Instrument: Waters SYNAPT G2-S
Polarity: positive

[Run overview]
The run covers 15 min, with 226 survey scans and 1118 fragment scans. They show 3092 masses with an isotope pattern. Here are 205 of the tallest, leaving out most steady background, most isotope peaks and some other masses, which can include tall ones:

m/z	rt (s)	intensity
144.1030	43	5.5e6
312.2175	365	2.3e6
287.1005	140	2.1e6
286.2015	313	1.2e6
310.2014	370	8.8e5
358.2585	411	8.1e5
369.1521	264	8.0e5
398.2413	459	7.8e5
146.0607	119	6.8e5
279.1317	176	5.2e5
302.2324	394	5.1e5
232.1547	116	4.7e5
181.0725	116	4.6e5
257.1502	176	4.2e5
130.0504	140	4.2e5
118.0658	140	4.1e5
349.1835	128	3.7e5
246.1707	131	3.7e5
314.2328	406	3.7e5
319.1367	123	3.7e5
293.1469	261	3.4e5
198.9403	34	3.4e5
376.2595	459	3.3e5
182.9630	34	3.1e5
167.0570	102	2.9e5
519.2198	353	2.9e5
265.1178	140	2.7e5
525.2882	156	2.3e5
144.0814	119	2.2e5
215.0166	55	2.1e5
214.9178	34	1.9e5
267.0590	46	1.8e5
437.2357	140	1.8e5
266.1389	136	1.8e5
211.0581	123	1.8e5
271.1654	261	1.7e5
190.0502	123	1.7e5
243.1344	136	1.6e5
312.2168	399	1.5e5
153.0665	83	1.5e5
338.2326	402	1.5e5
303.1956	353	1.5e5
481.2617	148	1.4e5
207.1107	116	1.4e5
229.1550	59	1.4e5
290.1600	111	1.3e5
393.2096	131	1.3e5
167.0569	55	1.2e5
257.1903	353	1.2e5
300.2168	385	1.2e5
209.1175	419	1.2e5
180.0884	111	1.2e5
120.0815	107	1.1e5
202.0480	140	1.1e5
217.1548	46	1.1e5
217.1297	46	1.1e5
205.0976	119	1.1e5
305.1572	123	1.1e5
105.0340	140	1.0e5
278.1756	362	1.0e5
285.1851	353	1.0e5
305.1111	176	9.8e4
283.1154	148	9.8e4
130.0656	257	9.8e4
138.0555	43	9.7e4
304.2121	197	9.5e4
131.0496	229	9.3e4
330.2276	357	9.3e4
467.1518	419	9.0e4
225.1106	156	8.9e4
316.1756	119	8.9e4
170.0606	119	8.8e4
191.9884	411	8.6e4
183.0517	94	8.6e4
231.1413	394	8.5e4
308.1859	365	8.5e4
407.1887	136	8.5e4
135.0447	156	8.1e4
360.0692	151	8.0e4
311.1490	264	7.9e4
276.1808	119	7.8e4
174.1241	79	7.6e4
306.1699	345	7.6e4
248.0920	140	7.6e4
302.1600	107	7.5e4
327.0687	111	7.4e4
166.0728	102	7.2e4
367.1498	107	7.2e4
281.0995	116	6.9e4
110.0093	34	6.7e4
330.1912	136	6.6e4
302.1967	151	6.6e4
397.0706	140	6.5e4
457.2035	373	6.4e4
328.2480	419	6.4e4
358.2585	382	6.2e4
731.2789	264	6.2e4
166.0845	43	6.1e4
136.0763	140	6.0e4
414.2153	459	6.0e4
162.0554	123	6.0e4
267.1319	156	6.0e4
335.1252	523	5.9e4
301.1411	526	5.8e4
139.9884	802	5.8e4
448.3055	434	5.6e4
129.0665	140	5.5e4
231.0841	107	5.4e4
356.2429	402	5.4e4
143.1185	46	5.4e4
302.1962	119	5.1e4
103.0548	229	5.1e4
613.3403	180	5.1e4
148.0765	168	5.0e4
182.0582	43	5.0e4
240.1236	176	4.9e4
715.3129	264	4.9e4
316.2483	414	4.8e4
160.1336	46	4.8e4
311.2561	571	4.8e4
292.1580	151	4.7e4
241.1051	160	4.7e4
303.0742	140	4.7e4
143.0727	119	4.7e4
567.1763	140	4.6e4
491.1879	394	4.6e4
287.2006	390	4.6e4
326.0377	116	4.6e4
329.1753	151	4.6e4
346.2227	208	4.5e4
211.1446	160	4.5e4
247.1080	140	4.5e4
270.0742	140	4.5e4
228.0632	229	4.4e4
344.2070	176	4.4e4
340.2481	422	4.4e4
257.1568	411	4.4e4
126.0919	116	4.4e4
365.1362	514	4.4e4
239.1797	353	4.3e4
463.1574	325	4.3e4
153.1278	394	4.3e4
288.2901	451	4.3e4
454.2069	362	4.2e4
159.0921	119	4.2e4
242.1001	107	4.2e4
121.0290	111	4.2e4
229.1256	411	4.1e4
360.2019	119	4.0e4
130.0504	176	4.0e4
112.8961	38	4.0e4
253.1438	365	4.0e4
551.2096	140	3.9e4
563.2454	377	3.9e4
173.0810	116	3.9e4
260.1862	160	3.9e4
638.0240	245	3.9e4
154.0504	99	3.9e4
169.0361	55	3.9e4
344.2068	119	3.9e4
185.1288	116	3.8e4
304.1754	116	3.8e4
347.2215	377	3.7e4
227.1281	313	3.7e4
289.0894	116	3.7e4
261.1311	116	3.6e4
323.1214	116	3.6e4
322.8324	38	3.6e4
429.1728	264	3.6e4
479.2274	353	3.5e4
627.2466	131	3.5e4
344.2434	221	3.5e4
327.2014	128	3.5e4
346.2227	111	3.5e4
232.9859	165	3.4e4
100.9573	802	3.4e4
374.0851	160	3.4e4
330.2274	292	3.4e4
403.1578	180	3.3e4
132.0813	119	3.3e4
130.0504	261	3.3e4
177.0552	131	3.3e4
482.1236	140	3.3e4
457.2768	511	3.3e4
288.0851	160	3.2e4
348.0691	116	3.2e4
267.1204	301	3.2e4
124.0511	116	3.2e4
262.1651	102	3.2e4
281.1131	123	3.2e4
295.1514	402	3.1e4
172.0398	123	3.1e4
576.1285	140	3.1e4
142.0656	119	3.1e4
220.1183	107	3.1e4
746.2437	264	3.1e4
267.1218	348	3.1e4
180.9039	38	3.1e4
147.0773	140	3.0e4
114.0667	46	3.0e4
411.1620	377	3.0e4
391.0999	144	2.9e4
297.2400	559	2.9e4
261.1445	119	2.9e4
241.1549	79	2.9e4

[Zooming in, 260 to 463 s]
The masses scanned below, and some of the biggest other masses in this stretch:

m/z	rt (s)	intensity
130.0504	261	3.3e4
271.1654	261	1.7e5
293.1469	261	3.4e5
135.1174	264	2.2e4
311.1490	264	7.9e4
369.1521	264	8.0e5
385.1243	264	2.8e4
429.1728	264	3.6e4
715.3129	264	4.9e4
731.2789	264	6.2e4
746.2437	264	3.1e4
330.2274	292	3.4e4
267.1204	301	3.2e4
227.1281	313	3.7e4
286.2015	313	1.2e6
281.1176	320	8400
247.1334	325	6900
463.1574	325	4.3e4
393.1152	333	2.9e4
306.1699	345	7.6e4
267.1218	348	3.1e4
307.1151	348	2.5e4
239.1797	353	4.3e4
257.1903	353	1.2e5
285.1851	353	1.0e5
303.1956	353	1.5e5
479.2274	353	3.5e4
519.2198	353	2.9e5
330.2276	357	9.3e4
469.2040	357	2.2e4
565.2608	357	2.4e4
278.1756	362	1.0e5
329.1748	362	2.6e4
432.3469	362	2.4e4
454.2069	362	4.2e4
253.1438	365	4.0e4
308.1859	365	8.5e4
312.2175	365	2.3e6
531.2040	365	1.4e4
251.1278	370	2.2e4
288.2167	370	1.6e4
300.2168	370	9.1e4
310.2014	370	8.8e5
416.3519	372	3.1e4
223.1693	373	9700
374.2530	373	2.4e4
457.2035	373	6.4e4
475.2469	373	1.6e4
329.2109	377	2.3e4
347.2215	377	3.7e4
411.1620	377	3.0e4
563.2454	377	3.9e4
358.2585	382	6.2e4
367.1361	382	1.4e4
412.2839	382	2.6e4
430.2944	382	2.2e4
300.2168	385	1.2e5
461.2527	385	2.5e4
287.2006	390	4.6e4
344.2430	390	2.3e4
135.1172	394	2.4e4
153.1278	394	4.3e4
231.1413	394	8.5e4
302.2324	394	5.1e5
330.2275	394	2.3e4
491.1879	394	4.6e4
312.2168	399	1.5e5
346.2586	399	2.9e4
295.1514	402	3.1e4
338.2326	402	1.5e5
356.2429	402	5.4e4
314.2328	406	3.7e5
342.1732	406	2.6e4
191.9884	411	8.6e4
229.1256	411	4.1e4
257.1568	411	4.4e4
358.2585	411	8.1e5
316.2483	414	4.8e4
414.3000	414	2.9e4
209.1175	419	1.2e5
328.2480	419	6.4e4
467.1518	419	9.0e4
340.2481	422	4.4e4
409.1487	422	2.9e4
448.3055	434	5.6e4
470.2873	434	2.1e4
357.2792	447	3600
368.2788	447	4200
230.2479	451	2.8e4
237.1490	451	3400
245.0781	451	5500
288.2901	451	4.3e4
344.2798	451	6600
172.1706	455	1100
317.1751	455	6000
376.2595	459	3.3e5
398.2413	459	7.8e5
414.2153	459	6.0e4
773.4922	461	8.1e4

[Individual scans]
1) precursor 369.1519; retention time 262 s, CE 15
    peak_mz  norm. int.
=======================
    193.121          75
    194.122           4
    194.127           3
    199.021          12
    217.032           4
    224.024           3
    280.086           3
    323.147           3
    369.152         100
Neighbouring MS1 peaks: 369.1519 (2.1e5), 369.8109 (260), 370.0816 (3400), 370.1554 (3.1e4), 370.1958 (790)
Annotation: Ion C16H26NaO8+, likely [M+Na]+ of C16H26O8; structure open. (p = 0.90).
Fragment ions:
193.121: C10H18NaO2+
199.021: C6H8NaO6+
217.032: C6H10NaO7+
369.152: precursor

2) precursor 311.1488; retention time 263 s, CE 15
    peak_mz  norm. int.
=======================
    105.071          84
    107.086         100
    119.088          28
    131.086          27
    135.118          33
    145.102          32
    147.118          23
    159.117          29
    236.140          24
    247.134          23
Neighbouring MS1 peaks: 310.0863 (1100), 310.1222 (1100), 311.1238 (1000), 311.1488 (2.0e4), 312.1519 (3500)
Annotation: Ion C16H23O6+, likely [M+H]+ of C16H22O6; structure open. (p = 0.89).
Fragment ions:
105.071: C8H9+
107.086: C8H11+
131.086: C10H11+
135.118: C10H15+
145.102: C11H13+
147.118: C11H15+
159.117: C12H15+
247.134: C15H19O3+ (CH2O2 + H2O lost)

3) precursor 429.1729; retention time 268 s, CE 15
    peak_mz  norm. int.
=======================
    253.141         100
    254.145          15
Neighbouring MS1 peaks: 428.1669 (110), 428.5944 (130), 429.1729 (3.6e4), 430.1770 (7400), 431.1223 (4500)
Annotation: The ion is C18H30NaO10+. (p = 0.98).
Fragment ions:
253.141: C12H22NaO4+

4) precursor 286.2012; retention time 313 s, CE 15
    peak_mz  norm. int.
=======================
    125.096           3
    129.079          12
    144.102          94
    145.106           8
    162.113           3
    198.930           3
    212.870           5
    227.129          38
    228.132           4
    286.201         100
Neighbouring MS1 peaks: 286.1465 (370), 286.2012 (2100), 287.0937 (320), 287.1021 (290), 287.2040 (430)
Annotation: The ion is C15H28NO4+. (p = 0.99). Likely class: Fatty Acyls.
Fragment ions:
144.102: C7H14NO2+
227.129: C12H19O4+ (C3H9N lost)
286.201: precursor

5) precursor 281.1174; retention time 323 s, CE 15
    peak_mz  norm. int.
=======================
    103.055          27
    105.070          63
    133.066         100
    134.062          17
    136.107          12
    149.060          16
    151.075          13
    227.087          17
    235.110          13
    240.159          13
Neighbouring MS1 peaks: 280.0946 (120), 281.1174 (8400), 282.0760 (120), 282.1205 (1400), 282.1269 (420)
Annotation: The ion is C18H17O3+. (p = 0.98).
Fragment ions:
103.055: C8H7+
105.070: C8H9+
133.066: C9H9O+
149.060: C9H9O2+
151.075: C9H11O2+
227.087: C18H11+ (3 H2O lost)
235.110: C17H15O+ (CH2O2 lost)

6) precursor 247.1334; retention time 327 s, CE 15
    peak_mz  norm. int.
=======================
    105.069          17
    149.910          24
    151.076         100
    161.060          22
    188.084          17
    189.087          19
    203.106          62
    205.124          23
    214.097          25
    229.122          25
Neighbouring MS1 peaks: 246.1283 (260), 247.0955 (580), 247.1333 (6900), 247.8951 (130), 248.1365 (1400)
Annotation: The ion is C15H19O3+. (p = 0.98).
Fragment ions:
105.069: C8H9+
151.076: C9H11O2+ (C6H8O lost)
161.060: C10H9O2+ (C5H10O lost)
203.106: C13H15O2+ (C2H4O lost)
205.124: C13H17O2+ (C2H2O lost)
229.122: C15H17O2+ (H2O lost)

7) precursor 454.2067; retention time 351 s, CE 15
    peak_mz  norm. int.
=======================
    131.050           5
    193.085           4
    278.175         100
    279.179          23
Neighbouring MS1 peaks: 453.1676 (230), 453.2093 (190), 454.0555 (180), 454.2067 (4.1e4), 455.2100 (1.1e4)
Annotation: Ion C22H32NO9+, likely [M+H]+ of C22H31NO9; structure open. (p = 0.94). Likely class: Organooxygen compounds.
Structure candidates for C22H31NO9 [M+H]+, most likely first:
O=C(O)C1OC(Oc2cc(CCCCC(=O)N3CCCCC3)ccc2O)C(O)C(O)C1O (in silico) 10%
O=C(O)C1OC(Oc2ccc(CCCCC(=O)N3CCCCC3)cc2O)C(O)C(O)C1O (in silico) 7%
none of these 83%
Fragment ions:
131.050: C9H7O+
278.175: C16H24NO3+

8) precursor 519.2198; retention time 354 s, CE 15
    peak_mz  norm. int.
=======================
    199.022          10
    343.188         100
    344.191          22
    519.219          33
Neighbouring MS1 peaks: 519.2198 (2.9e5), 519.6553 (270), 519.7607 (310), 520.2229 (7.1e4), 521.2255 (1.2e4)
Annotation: Ion C25H36NaO10+, likely [M+Na]+ of C25H36O10; structure open. (p = 0.93).
Fragment ions:
199.022: C6H8NaO6+
343.188: C19H28NaO4+
519.219: precursor

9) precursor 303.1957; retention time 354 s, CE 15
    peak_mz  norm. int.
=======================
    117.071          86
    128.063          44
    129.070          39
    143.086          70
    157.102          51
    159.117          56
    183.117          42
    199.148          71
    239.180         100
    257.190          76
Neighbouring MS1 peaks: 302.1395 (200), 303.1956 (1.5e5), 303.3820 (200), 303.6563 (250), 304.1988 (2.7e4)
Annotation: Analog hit: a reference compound | CC1C(=O)CC2C3CCC(C(=O)O)C12CC3(C)CO | [M+H-H2O]+ | delta +54.0470 | +C4H6. Ion formula C19H27O3+. The scaffold is a hypothesis.
Fragment ions:
117.071: C9H9+
129.070: C10H9+
143.086: C11H11+
157.102: C12H13+
159.117: C12H15+
183.117: C14H15+
199.148: C15H19+
239.180: C18H23+ (CH2O2 + H2O lost)
257.190: C18H25O+ (CH2O2 lost)

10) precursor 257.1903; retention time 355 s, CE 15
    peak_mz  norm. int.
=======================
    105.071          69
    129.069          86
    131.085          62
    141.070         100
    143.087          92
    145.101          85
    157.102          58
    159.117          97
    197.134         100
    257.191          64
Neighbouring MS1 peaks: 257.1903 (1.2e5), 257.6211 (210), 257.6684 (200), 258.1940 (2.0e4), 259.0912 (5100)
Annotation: Appears at about the same time as scan 9, which has this ion among its fragments, so it may be a piece formed before the scan. Going by this scan only: The ion is C18H25O+. (p = 1.00).
Fragment ions:
105.071: C8H9+
129.069: C10H9+
131.085: C10H11+
141.070: C11H9+
145.101: C11H13+
157.102: C12H13+
159.117: C12H15+ (C6H10O lost)
197.134: C15H17+ (C3H8O lost)
257.191: precursor

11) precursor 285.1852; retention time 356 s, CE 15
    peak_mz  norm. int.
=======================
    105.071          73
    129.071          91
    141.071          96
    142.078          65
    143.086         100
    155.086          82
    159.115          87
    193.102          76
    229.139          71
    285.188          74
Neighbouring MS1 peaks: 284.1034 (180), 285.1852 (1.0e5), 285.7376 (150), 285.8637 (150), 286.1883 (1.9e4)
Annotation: The ion is C19H25O2+. (p = 0.96).
Fragment ions:
105.071: C8H9+
129.071: C10H9+
141.071: C11H9+
143.086: C11H11+
155.086: C12H11+
285.188: precursor

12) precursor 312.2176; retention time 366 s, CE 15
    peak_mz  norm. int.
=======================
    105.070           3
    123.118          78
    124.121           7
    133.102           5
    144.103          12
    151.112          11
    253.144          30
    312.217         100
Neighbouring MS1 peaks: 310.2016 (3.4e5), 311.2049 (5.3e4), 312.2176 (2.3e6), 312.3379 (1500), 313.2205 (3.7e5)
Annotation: The ion is C17H30NO4+. (p = 0.93).
Structure candidates for C17H29NO4 [M+H]+, most likely first:
CC(C)=CCCC(C)=CC(=O)OC(CC(=O)[O-])C[N+](C)(C)C 23%
none of these 77%
Fragment ions:
123.118: C9H15+
133.102: C10H13+
144.103: C7H14NO2+
151.112: C10H15O+
253.144: C14H21O4+ (C3H9N lost)
312.217: precursor

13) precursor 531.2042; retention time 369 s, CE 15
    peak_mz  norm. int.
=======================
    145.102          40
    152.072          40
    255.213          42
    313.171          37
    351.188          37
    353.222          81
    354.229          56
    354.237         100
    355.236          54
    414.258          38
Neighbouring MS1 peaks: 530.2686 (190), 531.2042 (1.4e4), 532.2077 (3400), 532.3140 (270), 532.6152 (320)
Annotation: Tentative composition C22H36NaO13+. A better scan would help confirm this.

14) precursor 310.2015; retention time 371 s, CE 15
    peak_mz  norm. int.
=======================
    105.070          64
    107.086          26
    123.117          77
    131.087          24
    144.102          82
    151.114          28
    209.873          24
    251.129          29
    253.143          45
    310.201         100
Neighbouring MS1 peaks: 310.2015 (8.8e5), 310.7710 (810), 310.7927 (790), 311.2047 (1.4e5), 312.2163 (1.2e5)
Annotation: Tentative composition C17H28NO4+. (p = 0.84).
Fragment ions:
105.070: C8H9+
107.086: C8H11+
123.117: C9H15+
144.102: C7H14NO2+
251.129: C14H19O4+ (C3H9N lost)
253.143: C14H21O4+ (C3H7N lost)
310.201: precursor

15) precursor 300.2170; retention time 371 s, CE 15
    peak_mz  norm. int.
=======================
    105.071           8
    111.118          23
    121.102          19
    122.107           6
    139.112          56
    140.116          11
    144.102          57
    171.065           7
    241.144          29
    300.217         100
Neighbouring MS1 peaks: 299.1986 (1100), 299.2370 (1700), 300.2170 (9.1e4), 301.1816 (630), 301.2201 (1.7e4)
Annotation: The ion is C16H30NO4+. (p = 1.00). Likely class: Fatty Acyls.
Fragment ions:
105.071: C8H9+
111.118: C8H15+
121.102: C9H13+
139.112: C9H15O+
144.102: C7H14NO2+
171.065: C8H11O4+
241.144: C13H21O4+ (C3H9N lost)
300.217: precursor

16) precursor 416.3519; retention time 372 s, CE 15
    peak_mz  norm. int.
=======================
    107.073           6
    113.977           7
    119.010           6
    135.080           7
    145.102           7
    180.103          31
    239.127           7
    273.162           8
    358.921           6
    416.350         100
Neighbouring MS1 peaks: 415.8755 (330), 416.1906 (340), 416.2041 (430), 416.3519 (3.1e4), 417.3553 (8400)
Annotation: Tentative composition C27H46NO2+.

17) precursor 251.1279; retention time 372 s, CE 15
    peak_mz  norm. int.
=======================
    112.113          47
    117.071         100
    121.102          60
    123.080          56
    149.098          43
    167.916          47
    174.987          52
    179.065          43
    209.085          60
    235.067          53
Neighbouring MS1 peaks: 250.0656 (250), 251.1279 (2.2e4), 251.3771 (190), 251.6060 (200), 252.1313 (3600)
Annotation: Appears at about the same time as scan 14, which has this ion among its fragments, so it may be a piece broken off in the ion source. From this scan alone: Tentative composition C14H19O4+. Some main peaks are unassigned, so the spectrum may be mixed.

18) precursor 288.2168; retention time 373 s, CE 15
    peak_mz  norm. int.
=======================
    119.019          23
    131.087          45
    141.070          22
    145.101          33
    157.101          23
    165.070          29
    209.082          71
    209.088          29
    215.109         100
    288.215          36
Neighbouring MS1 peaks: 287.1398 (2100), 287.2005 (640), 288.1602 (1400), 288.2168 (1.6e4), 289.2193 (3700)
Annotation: Tentative composition C15H30NO4+. The call may need more than this one scan. Some main peaks are unassigned, so the spectrum may be mixed.

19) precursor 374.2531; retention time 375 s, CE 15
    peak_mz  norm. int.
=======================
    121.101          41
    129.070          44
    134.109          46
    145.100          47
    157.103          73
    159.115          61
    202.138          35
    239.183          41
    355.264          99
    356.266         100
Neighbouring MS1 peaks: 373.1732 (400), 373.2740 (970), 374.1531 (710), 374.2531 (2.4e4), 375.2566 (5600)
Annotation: Tentative composition C19H36NO6+. Another ion of the same compound would help confirm this. Some main peaks are unassigned, so the spectrum may be mixed.

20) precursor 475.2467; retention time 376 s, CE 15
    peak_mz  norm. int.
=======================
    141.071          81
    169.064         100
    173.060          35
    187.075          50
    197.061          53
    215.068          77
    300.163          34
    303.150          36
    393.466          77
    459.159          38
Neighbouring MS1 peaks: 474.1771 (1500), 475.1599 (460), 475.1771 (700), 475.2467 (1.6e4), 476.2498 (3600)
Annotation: Ion C22H39N2O7S+, likely [M+H]+ of C22H38N2O7S; structure open. A better scan would help confirm this. (p = 0.76).
Structure candidates for C22H38N2O7S [M+H]+, most likely first:
CCCCCC=CC(CC(=O)OC(CC(=O)[O-])C[N+](C)(C)C)SCC(NC(C)=O)C(=O)O (in silico) 12%
none of these 88%
Fragment ions:
141.071: C11H9+
173.060: C11H9O2+
187.075: C12H11O2+
215.068: C5H15N2O5S+
300.163: C15H26NO3S+

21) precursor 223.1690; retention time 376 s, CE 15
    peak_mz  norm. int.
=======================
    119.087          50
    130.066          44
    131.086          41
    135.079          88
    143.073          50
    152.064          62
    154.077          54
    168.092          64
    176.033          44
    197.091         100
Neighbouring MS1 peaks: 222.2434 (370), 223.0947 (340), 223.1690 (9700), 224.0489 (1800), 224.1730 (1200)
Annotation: Tentative composition C14H23O2+. Some main peaks are unassigned, so the spectrum may be mixed.

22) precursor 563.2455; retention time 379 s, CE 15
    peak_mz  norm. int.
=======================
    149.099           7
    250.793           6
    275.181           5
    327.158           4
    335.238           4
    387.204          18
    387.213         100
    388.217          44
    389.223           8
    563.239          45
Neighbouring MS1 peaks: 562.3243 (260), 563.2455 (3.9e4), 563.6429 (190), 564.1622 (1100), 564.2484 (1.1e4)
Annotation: Tentative composition C27H40NaO11+. (p = 0.65).
Fragment ions:
275.181: C21H23+
335.238: C24H31O+
387.204: C19H31O8+
387.213: C21H32NaO5+

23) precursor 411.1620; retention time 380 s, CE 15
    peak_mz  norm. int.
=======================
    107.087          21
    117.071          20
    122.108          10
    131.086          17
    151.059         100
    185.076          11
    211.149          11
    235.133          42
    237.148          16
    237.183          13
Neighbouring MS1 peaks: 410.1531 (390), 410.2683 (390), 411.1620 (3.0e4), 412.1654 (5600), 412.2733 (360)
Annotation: Mass differences fit C6H8O6 to 235.133. By mass alone: 131.086 C10H11+, 117.071 C9H9+, 107.087 C8H11+. No formula scored well. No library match.

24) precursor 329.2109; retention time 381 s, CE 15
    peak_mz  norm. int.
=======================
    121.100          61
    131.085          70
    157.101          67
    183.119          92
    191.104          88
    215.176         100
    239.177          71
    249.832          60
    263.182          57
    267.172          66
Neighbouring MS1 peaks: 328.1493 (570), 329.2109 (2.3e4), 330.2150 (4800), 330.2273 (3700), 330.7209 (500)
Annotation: Tentative composition C21H29O3+. Some main peaks are unassigned, so the spectrum may be mixed.

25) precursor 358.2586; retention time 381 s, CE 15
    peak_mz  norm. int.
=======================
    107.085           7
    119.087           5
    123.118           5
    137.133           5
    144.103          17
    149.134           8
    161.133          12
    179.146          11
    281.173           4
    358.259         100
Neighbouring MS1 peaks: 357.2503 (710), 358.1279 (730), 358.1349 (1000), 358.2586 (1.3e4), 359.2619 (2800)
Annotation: By mass alone: 161.133 C12H17+, 149.134 C11H17+, 137.133 C10H17+, 123.118 C9H15+. No formula scored well. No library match.

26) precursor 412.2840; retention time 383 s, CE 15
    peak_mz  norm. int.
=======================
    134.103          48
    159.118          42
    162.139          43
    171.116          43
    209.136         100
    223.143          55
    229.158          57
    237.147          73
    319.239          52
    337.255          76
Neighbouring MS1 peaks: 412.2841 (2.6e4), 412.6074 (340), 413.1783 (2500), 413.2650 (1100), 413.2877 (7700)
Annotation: Tentative composition C26H38NO3+. A better scan would help confirm this.

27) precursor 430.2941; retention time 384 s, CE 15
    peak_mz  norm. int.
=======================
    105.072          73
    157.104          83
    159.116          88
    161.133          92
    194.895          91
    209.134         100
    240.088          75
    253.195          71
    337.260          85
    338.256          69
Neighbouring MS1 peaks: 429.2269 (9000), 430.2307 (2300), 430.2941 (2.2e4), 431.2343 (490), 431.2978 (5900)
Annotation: Tentative composition C26H40NO4+. A better scan would help confirm this. Some main peaks are unassigned, so the spectrum may be mixed.

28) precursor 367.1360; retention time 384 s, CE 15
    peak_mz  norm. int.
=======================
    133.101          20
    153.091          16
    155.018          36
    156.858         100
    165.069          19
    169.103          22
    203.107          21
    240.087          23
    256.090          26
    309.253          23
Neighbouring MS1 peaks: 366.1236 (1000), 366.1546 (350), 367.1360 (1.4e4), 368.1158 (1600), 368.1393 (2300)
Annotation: By mass alone: 133.101 C10H13+. No formula scored well. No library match.

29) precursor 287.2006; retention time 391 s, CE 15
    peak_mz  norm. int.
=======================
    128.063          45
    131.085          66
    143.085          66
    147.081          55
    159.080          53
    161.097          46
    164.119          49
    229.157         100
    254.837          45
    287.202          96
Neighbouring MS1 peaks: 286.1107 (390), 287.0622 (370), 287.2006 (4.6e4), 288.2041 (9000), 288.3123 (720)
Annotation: The ion is C19H27O2+. (p = 1.00).
Structure candidates for C19H26O2 [M+H]+, most likely first:
Methyldienolone, CC1(O)CCC2C3CCC4=CC(=O)CCC4=C3CCC21C 29%
C=C1CC2OC(C)(C)C3CC(=O)C(=C23)CC2C(C)CCC12 4%
CC1(O)CC2C3CCC4=CC(=O)CCC4=C3CCC2(C)C1 4%
6-Dehydrotestosterone, CC12CCC(=O)C=C1C=CC1C2CCC2(C)C(O)CCC12 4%
none of these 59%
Fragment ions:
131.085: C10H11+
143.085: C11H11+
147.081: C10H11O+
159.080: C11H11O+
161.097: C11H13O+
229.157: C16H21O+ (C3H6O lost)
287.202: precursor

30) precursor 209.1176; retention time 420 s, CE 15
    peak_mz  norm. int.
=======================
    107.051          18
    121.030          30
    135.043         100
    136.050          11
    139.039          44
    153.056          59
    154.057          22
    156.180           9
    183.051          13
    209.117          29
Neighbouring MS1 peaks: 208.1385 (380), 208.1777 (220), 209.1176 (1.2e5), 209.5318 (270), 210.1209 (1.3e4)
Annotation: The ion is C12H17O3+. (p = 0.94).
Fragment ions:
121.030: C7H5O2+ (C5H12O lost)
135.043: C8H7O2+ (C4H10O lost)
139.039: C7H7O3+ (C5H10 lost)
153.056: C8H9O3+ (C4H8 lost)
209.117: precursor

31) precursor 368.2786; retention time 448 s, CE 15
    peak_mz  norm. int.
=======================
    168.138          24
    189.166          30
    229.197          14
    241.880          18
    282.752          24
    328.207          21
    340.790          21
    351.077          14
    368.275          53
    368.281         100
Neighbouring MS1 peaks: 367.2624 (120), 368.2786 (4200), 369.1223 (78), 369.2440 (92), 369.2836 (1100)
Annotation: Tentative composition C21H38NO4+. Some main peaks are unassigned, so the spectrum may be mixed.

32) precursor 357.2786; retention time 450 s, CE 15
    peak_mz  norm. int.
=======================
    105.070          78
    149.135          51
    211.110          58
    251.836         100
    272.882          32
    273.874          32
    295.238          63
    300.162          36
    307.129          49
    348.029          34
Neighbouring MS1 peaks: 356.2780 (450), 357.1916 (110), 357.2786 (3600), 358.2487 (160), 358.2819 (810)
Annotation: Tentative composition C24H37O2+. A better scan would help confirm this. Some main peaks are unassigned, so the spectrum may be mixed.

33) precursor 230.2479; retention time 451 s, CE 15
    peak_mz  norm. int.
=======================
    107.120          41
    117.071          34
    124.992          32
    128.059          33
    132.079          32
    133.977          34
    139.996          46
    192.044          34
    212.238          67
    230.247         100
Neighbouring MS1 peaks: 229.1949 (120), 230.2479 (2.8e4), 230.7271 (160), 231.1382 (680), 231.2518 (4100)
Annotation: Tentative composition C14H32NO+. Some main peaks are unassigned, so the spectrum may be mixed.

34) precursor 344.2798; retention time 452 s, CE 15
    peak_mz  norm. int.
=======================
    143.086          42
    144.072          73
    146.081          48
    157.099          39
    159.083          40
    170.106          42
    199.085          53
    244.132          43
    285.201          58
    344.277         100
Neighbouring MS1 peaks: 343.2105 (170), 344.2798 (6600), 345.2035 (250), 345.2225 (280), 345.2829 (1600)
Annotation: Tentative composition C19H38NO4+. A better scan would help confirm this. Some main peaks are unassigned, so the spectrum may be mixed.

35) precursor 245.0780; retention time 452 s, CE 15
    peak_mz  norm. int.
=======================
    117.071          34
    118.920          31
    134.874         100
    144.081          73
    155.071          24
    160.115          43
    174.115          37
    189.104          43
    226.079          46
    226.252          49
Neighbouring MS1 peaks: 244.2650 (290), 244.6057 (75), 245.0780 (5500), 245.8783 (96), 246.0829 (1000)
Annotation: By mass alone: 117.071 C9H9+. No formula scored well. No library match.

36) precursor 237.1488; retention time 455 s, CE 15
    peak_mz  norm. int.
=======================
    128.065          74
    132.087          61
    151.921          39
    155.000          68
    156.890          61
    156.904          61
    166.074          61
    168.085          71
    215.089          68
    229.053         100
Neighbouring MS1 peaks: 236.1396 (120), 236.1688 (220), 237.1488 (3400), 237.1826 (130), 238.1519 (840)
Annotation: The ion is C14H21O3+. A better scan would help confirm this. Some main peaks are unassigned, so the spectrum may be mixed.

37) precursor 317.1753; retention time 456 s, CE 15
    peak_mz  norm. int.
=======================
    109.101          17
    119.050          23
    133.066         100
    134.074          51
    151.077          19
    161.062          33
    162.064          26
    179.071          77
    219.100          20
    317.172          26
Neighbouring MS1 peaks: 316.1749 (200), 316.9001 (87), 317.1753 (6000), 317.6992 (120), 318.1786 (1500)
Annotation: Tentative composition C19H25O4+. Some main peaks are unassigned, so the spectrum may be mixed.

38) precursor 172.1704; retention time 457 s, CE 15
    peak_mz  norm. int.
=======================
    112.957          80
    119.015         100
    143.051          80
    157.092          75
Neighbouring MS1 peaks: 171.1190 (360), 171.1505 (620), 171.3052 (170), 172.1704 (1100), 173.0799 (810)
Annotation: Tentative composition C10H22NO+. Some main peaks are unassigned, so the spectrum may be mixed. The spectrum may be mixed.

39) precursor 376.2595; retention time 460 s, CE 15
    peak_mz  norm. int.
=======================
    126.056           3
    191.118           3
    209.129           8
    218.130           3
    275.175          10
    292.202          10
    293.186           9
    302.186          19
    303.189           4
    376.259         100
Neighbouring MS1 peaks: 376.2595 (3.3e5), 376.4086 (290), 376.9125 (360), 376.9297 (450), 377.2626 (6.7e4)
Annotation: Likely CC(C)(C)C(=O)Nc1cc(NC(=O)C(C)(C)C)cc(NC(=O)C(C)(C)C)c1 (C21H33N3O3, [M+H]+). (p = 0.70). Likely class: Benzene and substituted derivatives.
Structure candidates for C21H33N3O3 [M+H]+, most likely first:
CC(C)(C)C(=O)Nc1cc(NC(=O)C(C)(C)C)cc(NC(=O)C(C)(C)C)c1 70%
none of these 30%
Fragment ions:
126.056: C6H8NO2+
191.118: C11H15N2O+
209.129: C11H17N2O2+
218.130: C12H16N3O+
275.175: C16H23N2O2+
292.202: C16H26N3O2+ (C5H8O lost)
293.186: C16H25N2O3+ (C5H9N lost)
302.186: C17H24N3O2+ (C4H10O lost)
376.259: precursor

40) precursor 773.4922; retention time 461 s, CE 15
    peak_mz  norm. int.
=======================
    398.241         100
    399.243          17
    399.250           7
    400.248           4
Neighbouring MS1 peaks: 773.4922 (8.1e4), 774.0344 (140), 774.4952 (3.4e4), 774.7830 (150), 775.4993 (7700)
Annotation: Tentative composition C42H66N6NaO6+. (p = 0.53)

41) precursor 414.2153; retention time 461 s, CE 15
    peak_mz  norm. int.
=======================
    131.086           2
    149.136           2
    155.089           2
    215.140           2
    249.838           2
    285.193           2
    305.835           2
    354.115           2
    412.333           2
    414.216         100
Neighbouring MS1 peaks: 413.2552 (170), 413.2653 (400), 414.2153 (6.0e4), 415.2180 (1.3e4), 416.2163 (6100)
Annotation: Appears at about the same time as scan 39, and together they fit one molecule, C21H33N3O3, as [M+H]+ there and [M+K]+ here. The ion is then C21H33KN3O3+.

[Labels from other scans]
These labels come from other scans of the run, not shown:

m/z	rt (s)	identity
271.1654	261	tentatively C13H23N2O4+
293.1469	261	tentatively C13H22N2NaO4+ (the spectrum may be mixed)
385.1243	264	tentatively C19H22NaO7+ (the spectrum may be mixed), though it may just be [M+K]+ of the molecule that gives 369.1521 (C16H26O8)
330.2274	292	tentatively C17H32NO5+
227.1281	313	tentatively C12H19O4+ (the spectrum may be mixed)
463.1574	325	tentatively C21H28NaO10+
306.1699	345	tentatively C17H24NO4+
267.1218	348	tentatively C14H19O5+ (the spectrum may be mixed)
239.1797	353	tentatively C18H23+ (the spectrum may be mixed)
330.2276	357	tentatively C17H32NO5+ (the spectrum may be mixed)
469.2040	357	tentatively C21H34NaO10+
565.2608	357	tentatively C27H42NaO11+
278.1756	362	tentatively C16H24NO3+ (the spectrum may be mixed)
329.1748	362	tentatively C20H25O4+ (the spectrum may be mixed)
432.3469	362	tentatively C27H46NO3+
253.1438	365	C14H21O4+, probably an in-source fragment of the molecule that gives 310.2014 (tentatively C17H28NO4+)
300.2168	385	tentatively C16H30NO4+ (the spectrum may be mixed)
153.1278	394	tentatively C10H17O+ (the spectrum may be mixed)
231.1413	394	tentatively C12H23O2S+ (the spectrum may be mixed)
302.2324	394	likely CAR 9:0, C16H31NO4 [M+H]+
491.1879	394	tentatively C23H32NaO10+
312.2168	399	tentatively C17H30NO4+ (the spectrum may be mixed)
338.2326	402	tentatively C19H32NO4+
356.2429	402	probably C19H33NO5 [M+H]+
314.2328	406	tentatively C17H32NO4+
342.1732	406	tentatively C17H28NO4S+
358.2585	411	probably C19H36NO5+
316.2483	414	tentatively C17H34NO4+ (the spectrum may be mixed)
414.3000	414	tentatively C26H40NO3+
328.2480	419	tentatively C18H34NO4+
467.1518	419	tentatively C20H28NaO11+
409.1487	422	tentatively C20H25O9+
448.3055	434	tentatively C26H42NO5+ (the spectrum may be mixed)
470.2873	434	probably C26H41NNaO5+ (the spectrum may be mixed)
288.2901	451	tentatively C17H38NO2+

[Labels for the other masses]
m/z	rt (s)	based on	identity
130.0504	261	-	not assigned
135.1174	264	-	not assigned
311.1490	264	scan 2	probably C16H22O6 [M+H]+
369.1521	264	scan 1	probably C16H26O8 [M+Na]+
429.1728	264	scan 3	C18H30NaO10+
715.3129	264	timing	probably [2M+Na]+ of the molecule that gives 369.1521 (C16H26O8)
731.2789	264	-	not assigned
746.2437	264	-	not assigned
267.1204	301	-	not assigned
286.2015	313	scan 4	C15H28NO4+
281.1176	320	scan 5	C18H17O3+
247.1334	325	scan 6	C15H19O3+
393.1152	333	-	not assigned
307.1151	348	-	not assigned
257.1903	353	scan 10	C18H25O+
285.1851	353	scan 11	C19H25O2+
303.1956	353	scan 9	C19H27O3+
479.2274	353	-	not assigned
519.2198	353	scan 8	probably C25H36O10 [M+Na]+
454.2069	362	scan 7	probably C22H31NO9 [M+H]+
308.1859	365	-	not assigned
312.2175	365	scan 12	C17H30NO4+
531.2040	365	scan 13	tentatively C22H36NaO13+
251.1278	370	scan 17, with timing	C14H19O4+, probably an in-source fragment of the molecule that gives 310.2014 (tentatively C17H28NO4+)
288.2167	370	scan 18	tentatively C15H30NO4+ (the spectrum may be mixed)
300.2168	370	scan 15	C16H30NO4+
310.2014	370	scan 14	tentatively C17H28NO4+
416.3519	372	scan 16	tentatively C27H46NO2+
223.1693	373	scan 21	tentatively C14H23O2+ (the spectrum may be mixed)
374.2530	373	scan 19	tentatively C19H36NO6+ (the spectrum may be mixed)
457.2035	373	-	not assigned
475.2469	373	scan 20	probably C22H38N2O7S [M+H]+
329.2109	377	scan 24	tentatively C21H29O3+ (the spectrum may be mixed)
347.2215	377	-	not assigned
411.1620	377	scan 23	not assigned
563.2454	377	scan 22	tentatively C27H40NaO11+
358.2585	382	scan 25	not assigned
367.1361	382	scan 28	not assigned
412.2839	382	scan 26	tentatively C26H38NO3+
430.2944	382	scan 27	tentatively C26H40NO4+ (the spectrum may be mixed)
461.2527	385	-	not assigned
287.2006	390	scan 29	C19H27O2+
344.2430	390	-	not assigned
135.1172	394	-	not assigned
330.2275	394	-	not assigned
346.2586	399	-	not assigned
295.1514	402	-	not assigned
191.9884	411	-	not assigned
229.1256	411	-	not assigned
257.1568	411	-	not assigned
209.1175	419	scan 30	C12H17O3+
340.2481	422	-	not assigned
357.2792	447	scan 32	tentatively C24H37O2+ (the spectrum may be mixed)
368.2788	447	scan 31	tentatively C21H38NO4+ (the spectrum may be mixed)
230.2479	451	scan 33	tentatively C14H32NO+ (the spectrum may be mixed)
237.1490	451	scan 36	probably C14H21O3+ (the spectrum may be mixed)
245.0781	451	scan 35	not assigned
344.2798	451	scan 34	tentatively C19H38NO4+ (the spectrum may be mixed)
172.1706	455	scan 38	tentatively C10H22NO+ (the spectrum may be mixed)
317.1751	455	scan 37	tentatively C19H25O4+ (the spectrum may be mixed)
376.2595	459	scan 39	likely CC(C)(C)C(=O)Nc1cc(NC(=O)C(C)(C)C)cc(NC(=O)C(C)(C)C)c1, C21H33N3O3 [M+H]+, usually a lab contaminant
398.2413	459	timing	probably [M+Na]+ of the molecule that gives 376.2595 (C21H33N3O3), usually a lab contaminant
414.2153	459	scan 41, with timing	probably [M+K]+ of the molecule that gives 376.2595 (C21H33N3O3), usually a lab contaminant
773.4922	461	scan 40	tentatively C42H66N6NaO6+

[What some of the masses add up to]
- At 264 s, 2 masses probably come from one molecule, C16H26O8: 369.1521 [M+Na]+ and 715.3129 [2M+Na]+.
- At 459 s, 3 masses probably come from one molecule, likely CC(C)(C)C(=O)Nc1cc(NC(=O)C(C)(C)C)cc(NC(=O)C(C)(C)C)c1 (C21H33N3O3), usually a lab contaminant: 376.2595 [M+H]+, 398.2413 [M+Na]+ and 414.2153 [M+K]+.